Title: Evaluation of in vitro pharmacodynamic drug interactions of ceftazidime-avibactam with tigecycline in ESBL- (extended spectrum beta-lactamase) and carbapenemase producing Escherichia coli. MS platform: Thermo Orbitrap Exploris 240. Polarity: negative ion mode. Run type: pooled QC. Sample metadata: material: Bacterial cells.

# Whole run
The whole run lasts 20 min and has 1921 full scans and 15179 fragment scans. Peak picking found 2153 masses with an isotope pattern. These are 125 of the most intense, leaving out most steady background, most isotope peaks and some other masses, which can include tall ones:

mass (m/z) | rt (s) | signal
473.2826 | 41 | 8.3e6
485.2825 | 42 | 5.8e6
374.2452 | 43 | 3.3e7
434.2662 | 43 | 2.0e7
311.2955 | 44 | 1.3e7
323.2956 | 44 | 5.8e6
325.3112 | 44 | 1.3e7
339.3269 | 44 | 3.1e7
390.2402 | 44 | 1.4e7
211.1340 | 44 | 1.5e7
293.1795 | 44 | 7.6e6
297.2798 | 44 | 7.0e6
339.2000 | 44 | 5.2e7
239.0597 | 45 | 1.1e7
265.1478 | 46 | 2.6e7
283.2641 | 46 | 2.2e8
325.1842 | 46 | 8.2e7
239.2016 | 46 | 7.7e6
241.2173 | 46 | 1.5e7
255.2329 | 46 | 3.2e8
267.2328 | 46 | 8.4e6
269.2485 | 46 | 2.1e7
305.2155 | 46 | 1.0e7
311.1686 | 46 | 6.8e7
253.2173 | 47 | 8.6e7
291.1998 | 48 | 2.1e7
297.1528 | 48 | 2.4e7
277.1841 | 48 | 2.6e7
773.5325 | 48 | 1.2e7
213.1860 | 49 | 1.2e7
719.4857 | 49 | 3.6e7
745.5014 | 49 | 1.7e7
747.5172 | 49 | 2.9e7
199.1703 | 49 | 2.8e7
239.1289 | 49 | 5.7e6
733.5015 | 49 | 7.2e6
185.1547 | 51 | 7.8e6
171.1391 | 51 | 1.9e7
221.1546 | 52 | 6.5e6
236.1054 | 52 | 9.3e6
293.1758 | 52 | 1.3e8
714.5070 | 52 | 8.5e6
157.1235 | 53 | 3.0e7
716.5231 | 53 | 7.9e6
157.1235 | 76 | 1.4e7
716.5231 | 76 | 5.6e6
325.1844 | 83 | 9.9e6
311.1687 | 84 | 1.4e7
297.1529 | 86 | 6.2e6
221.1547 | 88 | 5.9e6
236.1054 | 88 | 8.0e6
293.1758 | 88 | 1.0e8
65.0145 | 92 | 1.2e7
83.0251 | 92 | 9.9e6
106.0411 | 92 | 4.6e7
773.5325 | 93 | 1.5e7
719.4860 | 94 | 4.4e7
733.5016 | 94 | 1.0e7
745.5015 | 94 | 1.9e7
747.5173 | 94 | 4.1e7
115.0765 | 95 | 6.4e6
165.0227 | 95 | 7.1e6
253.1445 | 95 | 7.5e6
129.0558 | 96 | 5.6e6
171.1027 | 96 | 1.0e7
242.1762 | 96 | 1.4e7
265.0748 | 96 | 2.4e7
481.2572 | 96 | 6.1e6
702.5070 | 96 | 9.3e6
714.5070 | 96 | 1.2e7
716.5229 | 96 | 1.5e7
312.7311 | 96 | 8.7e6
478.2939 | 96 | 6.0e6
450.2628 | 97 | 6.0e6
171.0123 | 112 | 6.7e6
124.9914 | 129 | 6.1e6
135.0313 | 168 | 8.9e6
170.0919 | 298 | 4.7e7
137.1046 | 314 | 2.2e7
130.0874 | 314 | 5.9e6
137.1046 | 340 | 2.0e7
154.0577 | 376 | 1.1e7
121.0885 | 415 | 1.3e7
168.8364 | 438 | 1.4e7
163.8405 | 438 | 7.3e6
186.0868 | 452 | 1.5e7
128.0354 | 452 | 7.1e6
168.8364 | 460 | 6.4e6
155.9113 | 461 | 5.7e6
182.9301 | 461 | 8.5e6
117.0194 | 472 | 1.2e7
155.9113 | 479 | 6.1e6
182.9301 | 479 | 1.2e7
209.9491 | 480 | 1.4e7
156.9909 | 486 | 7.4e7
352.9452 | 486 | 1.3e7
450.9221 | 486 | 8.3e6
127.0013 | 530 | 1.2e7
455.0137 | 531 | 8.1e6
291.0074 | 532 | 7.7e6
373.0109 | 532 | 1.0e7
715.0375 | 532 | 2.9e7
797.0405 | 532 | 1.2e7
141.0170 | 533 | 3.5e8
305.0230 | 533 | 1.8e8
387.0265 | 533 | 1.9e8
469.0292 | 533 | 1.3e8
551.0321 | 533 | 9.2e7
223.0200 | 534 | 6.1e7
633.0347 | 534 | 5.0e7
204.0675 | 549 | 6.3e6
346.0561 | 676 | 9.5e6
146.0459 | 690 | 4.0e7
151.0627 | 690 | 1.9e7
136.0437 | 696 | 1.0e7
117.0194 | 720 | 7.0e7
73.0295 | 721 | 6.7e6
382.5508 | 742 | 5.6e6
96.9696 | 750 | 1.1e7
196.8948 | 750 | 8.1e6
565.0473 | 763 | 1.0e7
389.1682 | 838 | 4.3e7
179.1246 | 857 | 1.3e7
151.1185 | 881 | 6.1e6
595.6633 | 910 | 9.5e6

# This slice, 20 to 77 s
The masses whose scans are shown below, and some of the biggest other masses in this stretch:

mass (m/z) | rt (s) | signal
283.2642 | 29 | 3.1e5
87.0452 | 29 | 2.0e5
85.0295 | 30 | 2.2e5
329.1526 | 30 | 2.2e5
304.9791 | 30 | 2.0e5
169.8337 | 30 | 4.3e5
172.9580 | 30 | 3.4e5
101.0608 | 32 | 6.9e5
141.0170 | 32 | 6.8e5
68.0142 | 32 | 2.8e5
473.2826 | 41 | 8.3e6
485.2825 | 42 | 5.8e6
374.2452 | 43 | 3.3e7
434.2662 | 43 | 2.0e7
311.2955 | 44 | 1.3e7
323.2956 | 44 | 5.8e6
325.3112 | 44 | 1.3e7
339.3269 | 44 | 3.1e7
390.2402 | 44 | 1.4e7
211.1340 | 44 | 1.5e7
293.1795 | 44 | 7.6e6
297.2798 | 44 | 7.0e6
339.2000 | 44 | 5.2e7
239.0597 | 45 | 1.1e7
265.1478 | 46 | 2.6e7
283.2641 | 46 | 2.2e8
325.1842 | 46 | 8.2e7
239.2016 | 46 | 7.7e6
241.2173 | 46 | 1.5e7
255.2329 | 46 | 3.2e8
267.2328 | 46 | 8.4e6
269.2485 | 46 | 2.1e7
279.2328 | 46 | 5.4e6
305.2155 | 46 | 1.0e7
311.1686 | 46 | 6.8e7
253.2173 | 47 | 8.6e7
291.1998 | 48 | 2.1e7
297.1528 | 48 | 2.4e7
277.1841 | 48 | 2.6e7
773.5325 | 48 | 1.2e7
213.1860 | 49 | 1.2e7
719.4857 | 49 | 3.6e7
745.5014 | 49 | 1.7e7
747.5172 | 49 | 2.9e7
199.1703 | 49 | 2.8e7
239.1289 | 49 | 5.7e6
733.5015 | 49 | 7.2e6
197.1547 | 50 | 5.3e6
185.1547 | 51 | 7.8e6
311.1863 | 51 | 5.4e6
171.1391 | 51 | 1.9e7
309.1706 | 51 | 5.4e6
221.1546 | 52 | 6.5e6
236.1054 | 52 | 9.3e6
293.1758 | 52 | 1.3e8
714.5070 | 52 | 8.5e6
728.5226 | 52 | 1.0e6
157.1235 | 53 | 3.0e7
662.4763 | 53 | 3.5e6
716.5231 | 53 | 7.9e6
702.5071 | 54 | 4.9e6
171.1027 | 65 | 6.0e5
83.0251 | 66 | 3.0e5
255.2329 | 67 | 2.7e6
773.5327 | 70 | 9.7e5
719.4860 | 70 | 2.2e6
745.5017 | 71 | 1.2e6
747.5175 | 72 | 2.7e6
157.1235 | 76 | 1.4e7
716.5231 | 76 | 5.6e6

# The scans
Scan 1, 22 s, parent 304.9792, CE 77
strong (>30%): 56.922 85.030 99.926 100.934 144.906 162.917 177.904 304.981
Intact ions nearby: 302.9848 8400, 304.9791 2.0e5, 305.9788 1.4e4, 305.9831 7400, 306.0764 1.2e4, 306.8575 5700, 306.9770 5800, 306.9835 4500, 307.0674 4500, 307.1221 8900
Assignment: Reads as inorganic or metal-containing ion. Confidence 0.80.

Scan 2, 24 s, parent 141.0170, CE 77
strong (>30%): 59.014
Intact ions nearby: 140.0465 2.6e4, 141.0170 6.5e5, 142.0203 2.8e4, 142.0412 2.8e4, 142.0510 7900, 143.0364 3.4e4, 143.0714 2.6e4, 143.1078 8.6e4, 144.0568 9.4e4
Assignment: Probably not a sample metabolite as such: salt cluster ion, C4H6O4Na-. A better scan would help confirm this. Confidence 0.95.

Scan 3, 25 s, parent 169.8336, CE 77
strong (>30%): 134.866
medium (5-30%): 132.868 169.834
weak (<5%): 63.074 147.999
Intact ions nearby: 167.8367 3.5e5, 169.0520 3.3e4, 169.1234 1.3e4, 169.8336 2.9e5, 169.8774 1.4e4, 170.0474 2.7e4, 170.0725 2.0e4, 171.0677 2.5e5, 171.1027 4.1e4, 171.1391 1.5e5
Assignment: Reads as inorganic or metal-containing ion. Confidence 0.65.

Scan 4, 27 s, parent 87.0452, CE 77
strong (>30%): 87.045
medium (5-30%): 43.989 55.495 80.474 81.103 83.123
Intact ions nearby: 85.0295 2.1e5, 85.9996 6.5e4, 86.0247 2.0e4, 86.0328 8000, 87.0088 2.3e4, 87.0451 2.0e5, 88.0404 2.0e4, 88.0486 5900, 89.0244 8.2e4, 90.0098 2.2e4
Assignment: Ion formula probably C4H7O2-. A better scan would help confirm this.

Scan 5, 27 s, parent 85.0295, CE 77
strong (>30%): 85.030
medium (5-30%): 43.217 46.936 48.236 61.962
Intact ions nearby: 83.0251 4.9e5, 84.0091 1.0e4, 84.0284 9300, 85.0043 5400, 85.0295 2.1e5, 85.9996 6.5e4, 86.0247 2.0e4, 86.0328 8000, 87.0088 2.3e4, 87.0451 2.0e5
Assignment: Ion formula C4H5O2-; adduct and structure open. A better scan would help confirm this.

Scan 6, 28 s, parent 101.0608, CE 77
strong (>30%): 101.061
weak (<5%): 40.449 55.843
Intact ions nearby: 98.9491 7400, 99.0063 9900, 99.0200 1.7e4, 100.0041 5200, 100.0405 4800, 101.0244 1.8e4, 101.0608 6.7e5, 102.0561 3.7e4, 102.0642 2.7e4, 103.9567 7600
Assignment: Ion formula C5H9O2-; adduct and structure open. A better scan would help confirm this.

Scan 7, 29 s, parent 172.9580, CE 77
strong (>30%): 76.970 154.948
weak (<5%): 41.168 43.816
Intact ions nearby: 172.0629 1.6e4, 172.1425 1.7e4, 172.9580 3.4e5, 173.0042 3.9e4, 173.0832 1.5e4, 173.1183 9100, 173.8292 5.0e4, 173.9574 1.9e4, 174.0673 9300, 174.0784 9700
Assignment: Ion formula probably C2H5O5S2-. A better scan would help confirm this. Confidence 0.70.
Peak assignments: 154.948: C2H3O4S2- (H2O lost) | 76.970: CHO2S- (CH4O3S lost)

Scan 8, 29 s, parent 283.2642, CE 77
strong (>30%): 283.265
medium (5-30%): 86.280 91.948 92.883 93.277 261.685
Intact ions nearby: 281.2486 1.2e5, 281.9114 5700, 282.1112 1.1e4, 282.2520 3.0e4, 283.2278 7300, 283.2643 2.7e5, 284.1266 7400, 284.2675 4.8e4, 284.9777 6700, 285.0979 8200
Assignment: Ion formula C18H35O2-; adduct and structure open. A better scan would help confirm this.

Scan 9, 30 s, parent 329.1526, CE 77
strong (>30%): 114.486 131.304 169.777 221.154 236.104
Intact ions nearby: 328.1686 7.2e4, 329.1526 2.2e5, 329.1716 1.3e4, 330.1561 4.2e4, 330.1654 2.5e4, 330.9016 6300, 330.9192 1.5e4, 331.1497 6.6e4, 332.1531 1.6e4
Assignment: Ion formula probably C17H26ClO4-. Some main peaks are unassigned, so the spectrum may be mixed.

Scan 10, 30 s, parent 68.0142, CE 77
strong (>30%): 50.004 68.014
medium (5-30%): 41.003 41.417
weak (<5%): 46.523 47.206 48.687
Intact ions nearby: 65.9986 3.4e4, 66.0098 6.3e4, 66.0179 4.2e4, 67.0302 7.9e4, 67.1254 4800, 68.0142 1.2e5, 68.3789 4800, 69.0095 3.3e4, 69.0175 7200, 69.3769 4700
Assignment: C3H2NO-; most likely C3H3NO as [M-H]-. No structure assigned. A better scan would help confirm this. Confidence 0.85.
Peak assignments: 68.014: C3H2NO- (precursor) | 50.004: C3N- (H2O lost) | 41.003: C2HO- (HCN lost)

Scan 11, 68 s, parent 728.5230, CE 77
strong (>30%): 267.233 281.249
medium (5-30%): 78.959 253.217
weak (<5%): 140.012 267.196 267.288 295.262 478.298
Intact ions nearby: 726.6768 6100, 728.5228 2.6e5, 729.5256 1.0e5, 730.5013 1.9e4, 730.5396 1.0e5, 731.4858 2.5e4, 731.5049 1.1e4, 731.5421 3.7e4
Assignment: [M-H]- of PE 17:1_18:1, C40H76NO8P (rule-based lipid annotation).
Peak assignments: 281.249: C18H33O2- | 267.233: C17H31O2- | 267.196: C16H27O3- | 253.217: C16H29O2- | 140.012: C2H7NO4P- | 78.959: O3P-

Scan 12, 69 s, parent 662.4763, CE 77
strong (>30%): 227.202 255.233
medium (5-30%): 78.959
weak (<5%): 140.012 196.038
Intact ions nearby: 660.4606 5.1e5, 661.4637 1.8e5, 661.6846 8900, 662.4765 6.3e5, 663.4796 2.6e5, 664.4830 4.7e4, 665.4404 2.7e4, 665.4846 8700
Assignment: Fragments are those of a phosphatidylethanolamine. Mass fits PE 14:0_16:0, C35H70NO8P, as [M-H]-.
Peak assignments: 255.233: C16H31O2- | 227.202: C14H27O2- | 140.012: C2H7NO4P- | 78.959: O3P-

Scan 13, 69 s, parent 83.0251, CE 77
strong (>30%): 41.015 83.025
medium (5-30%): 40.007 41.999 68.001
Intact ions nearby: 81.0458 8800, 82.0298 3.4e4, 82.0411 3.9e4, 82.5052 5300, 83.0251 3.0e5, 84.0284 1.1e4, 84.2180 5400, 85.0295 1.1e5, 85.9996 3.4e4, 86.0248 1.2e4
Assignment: C3H3N2O-; most likely C3H4N2O as [M-H]-. No structure assigned. Confidence 0.98.
Chance of each structure for C3H4N2O [M-H]-: N-cyanoacetamide, CC(=O)NC#N, p=0.43 | none of these, p=0.57
Peak assignments: 83.025: C3H3N2O- (precursor) | 68.001: C2N2O-• | 41.999: CNO- (C2H3N lost)

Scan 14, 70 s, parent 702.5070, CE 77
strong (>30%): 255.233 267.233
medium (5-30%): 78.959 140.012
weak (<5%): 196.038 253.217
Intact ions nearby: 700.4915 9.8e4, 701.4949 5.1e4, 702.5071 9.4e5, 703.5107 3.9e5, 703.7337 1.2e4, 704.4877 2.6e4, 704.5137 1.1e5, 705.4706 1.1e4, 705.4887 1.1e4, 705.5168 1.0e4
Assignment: Level 3: PE 16:0_17:1 | C38H74NO8P | [M-H]-.
Peak assignments: 267.233: C17H31O2- | 255.233: C16H31O2- | 253.217: C16H29O2- | 140.012: C2H7NO4P- | 78.959: O3P-

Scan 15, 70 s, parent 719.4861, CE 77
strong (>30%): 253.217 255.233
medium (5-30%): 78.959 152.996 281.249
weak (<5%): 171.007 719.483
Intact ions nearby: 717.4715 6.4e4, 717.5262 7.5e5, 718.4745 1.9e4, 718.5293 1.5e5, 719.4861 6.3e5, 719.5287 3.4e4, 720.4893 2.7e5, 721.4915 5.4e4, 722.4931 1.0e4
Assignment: [M-H]- of PG 16:0_16:1, C38H73O10P (rule-based lipid annotation).
Peak assignments: 719.483: C38H72O10P- (precursor) | 281.249: C18H33O2- | 255.233: C16H31O2- | 253.217: C16H29O2- | 171.007: C3H8O6P- | 152.996: C3H6O5P- | 78.959: O3P-

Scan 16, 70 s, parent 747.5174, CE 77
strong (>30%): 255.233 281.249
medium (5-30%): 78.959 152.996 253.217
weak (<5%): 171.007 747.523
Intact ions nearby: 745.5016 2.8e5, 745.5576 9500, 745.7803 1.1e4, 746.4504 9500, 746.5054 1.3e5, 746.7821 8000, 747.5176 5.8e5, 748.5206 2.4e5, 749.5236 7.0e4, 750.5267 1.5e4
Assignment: The fragments point to phosphatidylglycerol (or its isomer BMP): PG 16:0_18:1, C40H77O10P, [M-H]-. Double-bond positions are not determined.
Peak assignments: 747.523: C40H76O10P- (precursor) | 281.249: C18H33O2- | 255.233: C16H31O2- | 253.217: C16H29O2- | 152.996: C3H6O5P- | 78.959: O3P-

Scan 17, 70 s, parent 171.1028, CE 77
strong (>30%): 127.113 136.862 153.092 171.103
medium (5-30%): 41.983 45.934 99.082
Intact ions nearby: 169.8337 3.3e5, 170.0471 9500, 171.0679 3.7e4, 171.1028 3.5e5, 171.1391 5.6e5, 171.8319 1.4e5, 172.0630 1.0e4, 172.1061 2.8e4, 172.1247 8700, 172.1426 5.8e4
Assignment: Ion formula C9H15O3-; adduct and structure open. Confidence 0.99.
Peak assignments: 171.103: C9H15O3- (precursor) | 153.092: C9H13O2- (H2O lost) | 127.113: C8H15O- (CO2 lost) | 99.082: C6H11O- (C3H4O2 lost)

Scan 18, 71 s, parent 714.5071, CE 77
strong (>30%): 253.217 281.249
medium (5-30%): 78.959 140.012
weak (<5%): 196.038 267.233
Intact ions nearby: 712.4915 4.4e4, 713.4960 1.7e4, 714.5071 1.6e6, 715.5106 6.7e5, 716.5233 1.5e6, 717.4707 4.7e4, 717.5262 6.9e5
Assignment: PE 16:1_18:1, C39H74NO8P, [M-H]-; phosphatidylethanolamine by its class-specific fragments.
Peak assignments: 281.249: C18H33O2- | 253.217: C16H29O2- | 140.012: C2H7NO4P- | 78.959: O3P-

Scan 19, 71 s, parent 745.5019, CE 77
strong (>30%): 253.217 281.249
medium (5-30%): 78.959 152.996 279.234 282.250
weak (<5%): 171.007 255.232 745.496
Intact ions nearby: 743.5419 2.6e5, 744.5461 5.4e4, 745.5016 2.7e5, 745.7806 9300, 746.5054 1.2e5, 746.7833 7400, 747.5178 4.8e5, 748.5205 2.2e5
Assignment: The fragments point to phosphatidylglycerol (or its isomer BMP): PG 16:1_18:1, C40H75O10P, [M-H]-.
Peak assignments: 745.496: C40H74O10P- (precursor) | 281.249: C18H33O2- | 253.217: C16H29O2- | 152.996: C3H6O5P- | 78.959: O3P-

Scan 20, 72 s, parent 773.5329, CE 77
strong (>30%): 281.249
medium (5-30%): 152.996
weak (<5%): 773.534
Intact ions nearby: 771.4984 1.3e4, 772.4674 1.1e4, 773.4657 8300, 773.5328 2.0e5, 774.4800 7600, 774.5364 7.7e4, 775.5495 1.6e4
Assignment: Fragments are those of a phosphatidylglycerol (or its isomer BMP). Mass fits PG 18:1_18:1, C42H79O10P, as [M-H]-.
Peak assignments: 773.534: C42H78O10P- (precursor) | 281.249: C18H33O2- | 152.996: C3H6O5P-

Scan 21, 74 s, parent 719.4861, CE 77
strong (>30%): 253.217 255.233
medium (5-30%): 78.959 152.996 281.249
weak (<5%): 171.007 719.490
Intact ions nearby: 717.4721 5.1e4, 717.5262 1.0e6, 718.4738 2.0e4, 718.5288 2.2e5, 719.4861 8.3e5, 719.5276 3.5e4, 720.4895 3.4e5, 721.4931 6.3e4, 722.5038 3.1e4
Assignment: [M-H]- of PG 16:0_16:1, C38H73O10P (rule-based lipid annotation).
Peak assignments: 719.490: C38H72O10P- (precursor) | 281.249: C18H33O2- | 255.233: C16H31O2- | 253.217: C16H29O2- | 152.996: C3H6O5P- | 78.959: O3P-

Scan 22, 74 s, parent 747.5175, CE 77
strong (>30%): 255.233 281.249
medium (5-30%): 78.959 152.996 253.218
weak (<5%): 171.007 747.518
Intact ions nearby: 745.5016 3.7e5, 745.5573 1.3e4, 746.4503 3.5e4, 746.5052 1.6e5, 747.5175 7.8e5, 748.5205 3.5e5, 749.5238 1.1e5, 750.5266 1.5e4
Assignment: phosphatidylglycerol (or its isomer BMP); PG 16:0_18:1; C40H77O10P; [M-H]-.
Peak assignments: 747.518: C40H76O10P- (precursor) | 281.249: C18H33O2- | 255.233: C16H31O2- | 253.218: C16H29O2- | 152.996: C3H6O5P- | 78.959: O3P-

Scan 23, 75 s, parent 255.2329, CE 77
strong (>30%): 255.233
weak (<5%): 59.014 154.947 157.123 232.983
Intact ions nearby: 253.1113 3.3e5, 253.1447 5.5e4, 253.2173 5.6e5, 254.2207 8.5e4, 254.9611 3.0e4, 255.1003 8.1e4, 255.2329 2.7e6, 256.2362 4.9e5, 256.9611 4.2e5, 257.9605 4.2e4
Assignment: Ion formula C16H31O2-; adduct and structure open. May be an in-source fragment. Confidence 0.97.
Peak assignments: 255.233: C16H31O2- (precursor) | 157.123: C9H17O2- (C7H14 lost) | 59.014: C2H3O2- (C14H28 lost)

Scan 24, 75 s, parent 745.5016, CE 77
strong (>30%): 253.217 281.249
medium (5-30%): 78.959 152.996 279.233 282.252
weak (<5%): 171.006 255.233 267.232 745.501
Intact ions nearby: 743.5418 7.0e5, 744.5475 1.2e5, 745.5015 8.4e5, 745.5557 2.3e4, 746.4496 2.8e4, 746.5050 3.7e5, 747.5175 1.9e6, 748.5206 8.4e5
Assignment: PG 16:1_18:1, C40H75O10P, [M-H]-; phosphatidylglycerol (or its isomer BMP) by its class-specific fragments.
Peak assignments: 745.501: C40H74O10P- (precursor) | 281.249: C18H33O2- | 279.233: C18H31O2- | 253.217: C16H29O2- | 171.006: C3H8O6P- | 152.996: C3H6O5P- | 78.959: O3P-

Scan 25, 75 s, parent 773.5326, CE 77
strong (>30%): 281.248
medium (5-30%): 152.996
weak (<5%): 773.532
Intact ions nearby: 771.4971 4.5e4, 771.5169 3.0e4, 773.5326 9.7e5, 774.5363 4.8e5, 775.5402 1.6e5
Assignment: PG 18:1_18:1, C42H79O10P, [M-H]-; phosphatidylglycerol (or its isomer BMP) by its class-specific fragments.
Peak assignments: 773.532: C42H78O10P- (precursor) | 281.248: C18H33O2- | 152.996: C3H6O5P-

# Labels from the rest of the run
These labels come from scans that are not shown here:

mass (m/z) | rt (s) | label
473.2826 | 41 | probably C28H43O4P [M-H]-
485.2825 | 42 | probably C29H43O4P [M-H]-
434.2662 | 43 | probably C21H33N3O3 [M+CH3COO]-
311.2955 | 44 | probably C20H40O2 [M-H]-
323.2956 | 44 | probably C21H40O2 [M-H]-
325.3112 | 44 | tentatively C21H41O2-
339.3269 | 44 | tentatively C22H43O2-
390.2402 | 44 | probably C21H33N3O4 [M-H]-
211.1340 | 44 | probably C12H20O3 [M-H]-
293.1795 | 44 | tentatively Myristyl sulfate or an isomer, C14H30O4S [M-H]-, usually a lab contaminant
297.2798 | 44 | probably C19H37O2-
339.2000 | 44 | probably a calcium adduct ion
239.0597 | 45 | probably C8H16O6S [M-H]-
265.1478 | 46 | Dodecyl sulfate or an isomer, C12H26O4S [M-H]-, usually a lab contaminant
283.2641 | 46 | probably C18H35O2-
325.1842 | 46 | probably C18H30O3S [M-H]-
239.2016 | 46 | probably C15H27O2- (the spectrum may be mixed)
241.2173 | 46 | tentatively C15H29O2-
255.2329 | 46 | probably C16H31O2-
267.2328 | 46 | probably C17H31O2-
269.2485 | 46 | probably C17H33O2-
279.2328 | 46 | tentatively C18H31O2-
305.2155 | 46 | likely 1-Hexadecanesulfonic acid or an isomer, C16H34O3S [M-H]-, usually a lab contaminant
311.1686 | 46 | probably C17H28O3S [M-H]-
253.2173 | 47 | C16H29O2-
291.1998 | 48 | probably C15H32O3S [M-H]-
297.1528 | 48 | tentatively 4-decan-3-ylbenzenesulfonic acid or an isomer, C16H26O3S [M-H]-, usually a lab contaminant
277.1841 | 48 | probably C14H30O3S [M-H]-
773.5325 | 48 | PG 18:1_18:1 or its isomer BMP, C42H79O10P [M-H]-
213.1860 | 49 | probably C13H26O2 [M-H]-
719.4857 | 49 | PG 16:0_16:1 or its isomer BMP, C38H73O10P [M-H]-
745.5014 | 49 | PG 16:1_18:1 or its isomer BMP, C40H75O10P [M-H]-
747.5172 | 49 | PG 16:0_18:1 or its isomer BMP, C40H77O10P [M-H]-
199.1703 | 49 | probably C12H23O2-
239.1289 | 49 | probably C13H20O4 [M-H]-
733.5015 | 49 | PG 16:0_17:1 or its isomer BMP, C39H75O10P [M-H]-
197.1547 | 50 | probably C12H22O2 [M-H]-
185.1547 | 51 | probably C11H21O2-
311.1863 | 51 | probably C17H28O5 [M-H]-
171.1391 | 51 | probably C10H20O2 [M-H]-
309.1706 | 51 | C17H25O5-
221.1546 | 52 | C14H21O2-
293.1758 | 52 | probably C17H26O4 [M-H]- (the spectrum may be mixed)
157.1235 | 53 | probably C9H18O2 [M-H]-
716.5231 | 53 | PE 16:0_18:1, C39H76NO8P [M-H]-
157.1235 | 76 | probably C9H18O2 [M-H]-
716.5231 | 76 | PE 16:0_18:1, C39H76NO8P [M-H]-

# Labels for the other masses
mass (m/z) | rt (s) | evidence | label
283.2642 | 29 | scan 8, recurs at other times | probably C18H35O2- (perhaps background, or a peak's tail)
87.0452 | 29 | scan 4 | tentatively C4H7O2-
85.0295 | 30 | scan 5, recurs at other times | probably C4H5O2- (perhaps background, or a peak's tail)
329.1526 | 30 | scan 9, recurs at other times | tentatively C17H26ClO4- (the spectrum may be mixed) (perhaps background, or a peak's tail)
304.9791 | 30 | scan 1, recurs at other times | probably an inorganic or metal-containing ion (perhaps background, or a peak's tail)
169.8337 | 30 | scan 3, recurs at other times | probably an inorganic or metal-containing ion (perhaps background, or a peak's tail)
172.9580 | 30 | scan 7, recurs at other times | tentatively C2H5O5S2- (perhaps background, or a peak's tail)
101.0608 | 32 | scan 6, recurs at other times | probably C5H9O2- (perhaps background, or a peak's tail)
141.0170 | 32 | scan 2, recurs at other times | probably a salt cluster ion (perhaps background, or a peak's tail)
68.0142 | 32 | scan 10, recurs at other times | probably C3H3NO [M-H]- (perhaps background, or a peak's tail)
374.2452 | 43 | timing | probably [M-H]- of the molecule that gives 434.2662 (C21H33N3O3)
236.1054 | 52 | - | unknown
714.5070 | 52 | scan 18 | PE 16:1_18:1, C39H74NO8P [M-H]-
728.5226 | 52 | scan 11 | PE 17:1_18:1, C40H76NO8P [M-H]-
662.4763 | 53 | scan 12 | PE 14:0_16:0, C35H70NO8P [M-H]-
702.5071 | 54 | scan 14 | PE 16:0_17:1, C38H74NO8P [M-H]-
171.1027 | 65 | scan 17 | C9H15O3-
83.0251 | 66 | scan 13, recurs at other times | probably C3H4N2O [M-H]- (perhaps background, or a peak's tail)
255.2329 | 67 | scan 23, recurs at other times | C16H31O2- (perhaps background, or a peak's tail)
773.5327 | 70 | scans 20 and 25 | PG 18:1_18:1 or its isomer BMP, C42H79O10P [M-H]-
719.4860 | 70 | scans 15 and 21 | PG 16:0_16:1 or its isomer BMP, C38H73O10P [M-H]-
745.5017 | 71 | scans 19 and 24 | PG 16:1_18:1 or its isomer BMP, C40H75O10P [M-H]-
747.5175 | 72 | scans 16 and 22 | PG 16:0_18:1 or its isomer BMP, C40H77O10P [M-H]-

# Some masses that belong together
- At 43 s, 2 masses probably come from one molecule, C21H33N3O3: 434.2662 [M+CH3COO]- and 374.2452 [M-H]-.